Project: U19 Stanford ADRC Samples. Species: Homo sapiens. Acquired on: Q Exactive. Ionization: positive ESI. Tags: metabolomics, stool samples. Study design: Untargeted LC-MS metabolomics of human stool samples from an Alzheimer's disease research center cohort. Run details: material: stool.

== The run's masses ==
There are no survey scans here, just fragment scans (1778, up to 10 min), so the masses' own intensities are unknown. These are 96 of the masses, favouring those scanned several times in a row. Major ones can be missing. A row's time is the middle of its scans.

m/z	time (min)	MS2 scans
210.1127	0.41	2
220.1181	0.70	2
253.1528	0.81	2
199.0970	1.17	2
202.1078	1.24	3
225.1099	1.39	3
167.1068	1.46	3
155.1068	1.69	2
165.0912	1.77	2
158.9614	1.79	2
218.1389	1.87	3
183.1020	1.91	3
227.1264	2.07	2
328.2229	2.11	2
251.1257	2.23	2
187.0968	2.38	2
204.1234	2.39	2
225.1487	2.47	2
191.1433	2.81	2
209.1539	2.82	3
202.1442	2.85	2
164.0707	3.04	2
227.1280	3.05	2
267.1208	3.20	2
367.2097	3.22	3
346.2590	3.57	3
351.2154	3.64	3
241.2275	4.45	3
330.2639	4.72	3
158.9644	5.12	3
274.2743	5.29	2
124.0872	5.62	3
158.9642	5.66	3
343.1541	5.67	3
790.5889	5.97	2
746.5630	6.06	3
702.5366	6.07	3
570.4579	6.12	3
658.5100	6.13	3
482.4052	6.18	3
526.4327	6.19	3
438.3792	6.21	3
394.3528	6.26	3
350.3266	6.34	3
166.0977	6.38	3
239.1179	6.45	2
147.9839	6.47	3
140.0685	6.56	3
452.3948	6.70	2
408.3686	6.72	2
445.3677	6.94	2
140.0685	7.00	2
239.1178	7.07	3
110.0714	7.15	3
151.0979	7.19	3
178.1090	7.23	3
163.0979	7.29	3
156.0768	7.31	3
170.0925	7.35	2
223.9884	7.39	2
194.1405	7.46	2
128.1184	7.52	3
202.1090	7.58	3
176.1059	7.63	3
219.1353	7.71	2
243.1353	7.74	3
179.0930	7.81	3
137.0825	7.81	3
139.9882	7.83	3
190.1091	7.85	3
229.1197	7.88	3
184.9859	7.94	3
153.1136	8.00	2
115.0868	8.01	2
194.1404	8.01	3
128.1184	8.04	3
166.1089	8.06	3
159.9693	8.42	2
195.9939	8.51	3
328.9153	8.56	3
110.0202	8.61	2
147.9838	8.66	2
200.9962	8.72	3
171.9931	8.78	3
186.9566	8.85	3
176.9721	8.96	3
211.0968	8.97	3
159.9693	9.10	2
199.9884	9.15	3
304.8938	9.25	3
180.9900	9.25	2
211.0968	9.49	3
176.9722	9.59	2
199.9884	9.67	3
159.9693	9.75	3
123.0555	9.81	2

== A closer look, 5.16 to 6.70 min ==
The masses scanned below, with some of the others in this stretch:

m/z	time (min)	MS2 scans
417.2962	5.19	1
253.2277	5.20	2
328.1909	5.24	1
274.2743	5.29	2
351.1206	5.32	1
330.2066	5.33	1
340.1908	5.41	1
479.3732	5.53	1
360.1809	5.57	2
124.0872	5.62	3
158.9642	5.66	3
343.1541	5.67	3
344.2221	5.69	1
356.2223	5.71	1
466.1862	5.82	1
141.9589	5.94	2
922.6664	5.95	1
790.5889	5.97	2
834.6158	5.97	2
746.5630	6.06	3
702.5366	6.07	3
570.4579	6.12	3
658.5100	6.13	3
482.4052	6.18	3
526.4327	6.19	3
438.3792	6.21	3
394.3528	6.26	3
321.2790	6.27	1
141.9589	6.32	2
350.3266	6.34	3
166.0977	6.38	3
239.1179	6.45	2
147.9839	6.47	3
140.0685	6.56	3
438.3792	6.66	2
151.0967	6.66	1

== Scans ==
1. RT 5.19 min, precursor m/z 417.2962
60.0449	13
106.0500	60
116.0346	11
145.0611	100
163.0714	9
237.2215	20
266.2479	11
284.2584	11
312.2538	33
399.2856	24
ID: Ion C21H41N2O6+, likely [M+H]+ of C21H40N2O6; structure open.
Ranked candidates for C21H40N2O6 [M+H]+:
0.15 CCCCCCCCCCCCCC(O)CC(=O)NCC(=O)NC(CO)C(=O)O (in silico)
0.06 CC(C)CCCCCCCCCCC(O)CC(=O)NCC(=O)NC(CO)C(=O)O (in silico)
0.79 other
Fragment ions:
m/z 60.0449 C2H6NO+
m/z 106.0500 C3H8NO3+
m/z 116.0346 C4H6NO3+
m/z 145.0611 C5H9N2O3+
m/z 163.0714 C5H11N2O4+
m/z 237.2215 C16H29O+
m/z 266.2479 C17H32NO+
m/z 284.2584 C17H34NO2+
m/z 312.2538 C18H34NO3+
m/z 399.2856 C21H39N2O5+

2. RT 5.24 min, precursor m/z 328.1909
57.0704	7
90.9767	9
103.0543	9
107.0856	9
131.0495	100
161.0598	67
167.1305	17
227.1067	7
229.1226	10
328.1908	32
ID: Ion formula C20H26NO3+; adduct and structure open.
Fragment ions:
m/z 57.0704 C4H9+
m/z 103.0543 C8H7+
m/z 107.0856 C8H11+
m/z 131.0495 C9H7O+
m/z 161.0598 C10H9O2+
m/z 227.1067 C15H15O2+
m/z 229.1226 C15H17O2+
m/z 328.1908 C20H26NO3+ precursor

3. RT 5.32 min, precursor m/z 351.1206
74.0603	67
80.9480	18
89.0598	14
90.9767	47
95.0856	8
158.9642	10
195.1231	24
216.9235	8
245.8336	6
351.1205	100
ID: Ion formula C19H20NaO5+; adduct and structure open. This ion alone may not settle the call. Some main peaks are unassigned, so the spectrum may be mixed.

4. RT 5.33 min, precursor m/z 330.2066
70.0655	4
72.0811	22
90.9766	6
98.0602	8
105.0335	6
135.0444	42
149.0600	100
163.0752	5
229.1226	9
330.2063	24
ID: Ion C20H28NO3+, likely [M+H]+ of C20H27NO3; structure open.
Ranked candidates for C20H27NO3 [M+H]+:
0.30 Piperamide-C9:1, O=C(CCCCCCC=Cc1ccc2c(c1)OCO2)N1CCCC1
0.05 CC(C)CNC(=O)C=CCCCC=CCc1ccc2c(c1)OCO2
0.65 other
Fragment ions:
m/z 72.0811 C4H10N+
m/z 98.0602 C5H8NO+
m/z 105.0335 C7H5O+
m/z 135.0444 C8H7O2+
m/z 149.0600 C9H9O2+
m/z 163.0752 C10H11O2+
m/z 229.1226 C15H17O2+
m/z 330.2063 C20H28NO3+ precursor

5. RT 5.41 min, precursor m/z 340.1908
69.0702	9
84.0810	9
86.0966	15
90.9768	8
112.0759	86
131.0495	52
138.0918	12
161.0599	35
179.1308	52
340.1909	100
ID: Ion formula C21H26NO3+; adduct and structure open. Class: Benzodioxoles.
Fragment ions:
m/z 69.0702 C5H9+
m/z 84.0810 C5H10N+
m/z 86.0966 C5H12N+
m/z 112.0759 C6H10NO+
m/z 131.0495 C9H7O+
m/z 138.0918 C8H12NO+
m/z 161.0599 C10H9O2+
m/z 179.1308 C11H17NO+•
m/z 340.1909 C21H26NO3+ precursor

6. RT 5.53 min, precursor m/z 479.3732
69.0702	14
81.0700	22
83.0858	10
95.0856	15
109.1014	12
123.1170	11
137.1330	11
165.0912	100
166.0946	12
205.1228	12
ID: Ion C29H51O5+, likely [M+H]+ of C29H50O5; structure open.
Fragment ions:
m/z 69.0702 C5H9+
m/z 81.0700 C6H9+
m/z 83.0858 C6H11+
m/z 95.0856 C7H11+
m/z 109.1014 C8H13+
m/z 123.1170 C9H15+
m/z 137.1330 C10H17+
m/z 165.0912 C10H13O2+
m/z 205.1228 C13H17O2+

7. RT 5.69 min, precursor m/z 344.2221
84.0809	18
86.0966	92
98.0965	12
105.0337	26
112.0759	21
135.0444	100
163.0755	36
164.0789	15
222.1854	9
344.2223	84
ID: Ion formula C21H30NO3+; adduct and structure open. May be an in-source fragment.
Fragment ions:
m/z 84.0809 C5H10N+
m/z 86.0966 C5H12N+
m/z 98.0965 C6H12N+
m/z 105.0337 C7H5O+
m/z 112.0759 C6H10NO+
m/z 135.0444 C8H7O2+
m/z 163.0755 C10H11O2+
m/z 222.1854 C14H24NO+
m/z 344.2223 C21H30NO3+ precursor

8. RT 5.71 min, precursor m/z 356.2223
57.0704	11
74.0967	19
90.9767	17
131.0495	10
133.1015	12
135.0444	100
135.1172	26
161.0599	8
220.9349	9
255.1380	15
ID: Ion formula C22H30NO3+; adduct and structure open. Class: Benzodioxoles.
Fragment ions:
m/z 57.0704 C4H9+
m/z 74.0967 C4H12N+
m/z 131.0495 C9H7O+
m/z 133.1015 C10H13+
m/z 135.0444 C8H7O2+
m/z 135.1172 C10H15+
m/z 161.0599 C10H9O2+
m/z 255.1380 C17H19O2+

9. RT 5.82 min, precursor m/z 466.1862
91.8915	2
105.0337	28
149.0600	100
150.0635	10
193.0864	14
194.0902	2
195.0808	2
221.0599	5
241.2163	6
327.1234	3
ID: Ion C26H28NO7+, likely [M+NH4]+ of C26H24O7; structure open.
Ranked candidates for C26H24O7 [M+NH4]+:
0.11 O=C(OCCOCCOC(=O)c1ccccc1COC(=O)c1ccccc1)c1ccccc1 (in silico)
0.89 other
Fragment ions:
m/z 105.0337 C7H5O+
m/z 149.0600 C9H9O2+
m/z 193.0864 C11H13O3+
m/z 221.0599 C15H9O2+

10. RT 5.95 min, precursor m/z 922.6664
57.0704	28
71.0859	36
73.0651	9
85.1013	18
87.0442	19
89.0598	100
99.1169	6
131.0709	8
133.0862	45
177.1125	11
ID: [M+NH4]+ of C45H92O17; a weak lead is CCCCCCCCCCCCCOCCOCCOCCOCCOCCOCCOCCOCCOCCOCCOCCOCCOCCOCCOCCOCCO or something close to it.
Ranked candidates for C45H92O17 [M+NH4]+:
0.33 CCCCCCCCCCCCCOCCOCCOCCOCCOCCOCCOCCOCCOCCOCCOCCOCCOCCOCCOCCOCCO
0.09 CC(C)CCCCCCCCCCOCCOCCOCCOCCOCCOCCOCCOCCOCCOCCOCCOCCOCCOCCOCCOCCO
0.58 other
Fragment ions:
m/z 57.0704 C4H9+
m/z 71.0859 C5H11+
m/z 73.0651 C4H9O+
m/z 85.1013 C6H13+
m/z 87.0442 C4H7O2+
m/z 89.0598 C4H9O2+
m/z 99.1169 C7H15+
m/z 131.0709 C6H11O3+
m/z 133.0862 C6H13O3+
m/z 177.1125 C8H17O4+

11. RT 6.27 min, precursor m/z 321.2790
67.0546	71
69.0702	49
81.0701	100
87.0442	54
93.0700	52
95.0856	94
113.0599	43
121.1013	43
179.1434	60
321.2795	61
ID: Tentatively the lipid FA 20:2;O methyl ester (C21H38O3, [M+H-H2O]+).
Fragment ions:
m/z 67.0546 C5H7+
m/z 69.0702 C5H9+
m/z 81.0701 C6H9+
m/z 87.0442 C4H7O2+
m/z 93.0700 C7H9+
m/z 95.0856 C7H11+
m/z 113.0599 C6H9O2+
m/z 121.1013 C9H13+
m/z 179.1434 C12H19O+
m/z 321.2795 C21H37O2+ precursor

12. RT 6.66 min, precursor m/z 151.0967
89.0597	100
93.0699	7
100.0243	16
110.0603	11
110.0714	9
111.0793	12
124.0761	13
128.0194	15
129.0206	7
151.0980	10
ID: Likely Triethylene glycol, OCCOCCOCCO (C6H14O4, [M+H]+).
Ranked candidates for C6H14O4 [M+H]+:
0.79 Triethylene glycol, OCCOCCOCCO
0.21 other
Fragment ions:
m/z 89.0597 C4H9O2+ from *CCOCCO
m/z 151.0980 C6H15O4+ precursor

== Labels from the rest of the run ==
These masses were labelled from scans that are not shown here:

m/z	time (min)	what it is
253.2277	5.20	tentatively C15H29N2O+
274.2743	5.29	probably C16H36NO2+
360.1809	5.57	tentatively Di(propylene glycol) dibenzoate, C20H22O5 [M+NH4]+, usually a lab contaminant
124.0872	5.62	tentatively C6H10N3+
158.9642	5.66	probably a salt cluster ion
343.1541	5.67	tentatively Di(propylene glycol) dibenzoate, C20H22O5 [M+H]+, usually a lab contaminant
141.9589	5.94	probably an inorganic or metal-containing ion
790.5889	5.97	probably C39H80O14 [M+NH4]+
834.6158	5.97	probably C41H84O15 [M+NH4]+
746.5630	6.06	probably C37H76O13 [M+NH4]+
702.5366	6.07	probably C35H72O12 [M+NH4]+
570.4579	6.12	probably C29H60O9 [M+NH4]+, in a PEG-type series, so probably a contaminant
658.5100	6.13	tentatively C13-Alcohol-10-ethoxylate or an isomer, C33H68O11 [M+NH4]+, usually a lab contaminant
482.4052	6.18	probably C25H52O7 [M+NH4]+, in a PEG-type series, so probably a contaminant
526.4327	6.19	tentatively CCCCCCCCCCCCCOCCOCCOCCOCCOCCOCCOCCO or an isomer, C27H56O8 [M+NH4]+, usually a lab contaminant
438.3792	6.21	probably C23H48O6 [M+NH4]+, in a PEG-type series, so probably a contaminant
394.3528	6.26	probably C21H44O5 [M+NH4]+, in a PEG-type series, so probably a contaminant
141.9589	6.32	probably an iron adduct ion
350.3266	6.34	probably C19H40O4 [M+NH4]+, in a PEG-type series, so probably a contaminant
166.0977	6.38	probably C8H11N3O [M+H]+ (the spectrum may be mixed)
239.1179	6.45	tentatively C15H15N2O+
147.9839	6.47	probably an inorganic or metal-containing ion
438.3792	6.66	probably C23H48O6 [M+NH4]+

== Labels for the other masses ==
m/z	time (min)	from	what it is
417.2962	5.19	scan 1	probably C21H40N2O6 [M+H]+
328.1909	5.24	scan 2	C20H26NO3+
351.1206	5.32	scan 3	probably C19H20NaO5+ (the spectrum may be mixed)
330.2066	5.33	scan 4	probably C20H27NO3 [M+H]+
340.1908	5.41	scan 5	C21H26NO3+
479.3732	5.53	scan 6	probably C29H50O5 [M+H]+
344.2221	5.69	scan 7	C21H30NO3+
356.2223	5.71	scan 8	C22H30NO3+
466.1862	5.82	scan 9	probably C26H24O7 [M+NH4]+
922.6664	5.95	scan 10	tentatively CCCCCCCCCCCCCOCCOCCOCCOCCOCCOCCOCCOCCOCCOCCOCCOCCOCCOCCOCCOCCO or an isomer, C45H92O17 [M+NH4]+, usually a lab contaminant
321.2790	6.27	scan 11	tentatively FA 20:2;O methyl ester, C21H38O3 [M+H-H2O]+
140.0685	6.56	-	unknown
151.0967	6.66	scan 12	likely Triethylene glycol, C6H14O4 [M+H]+, usually a lab contaminant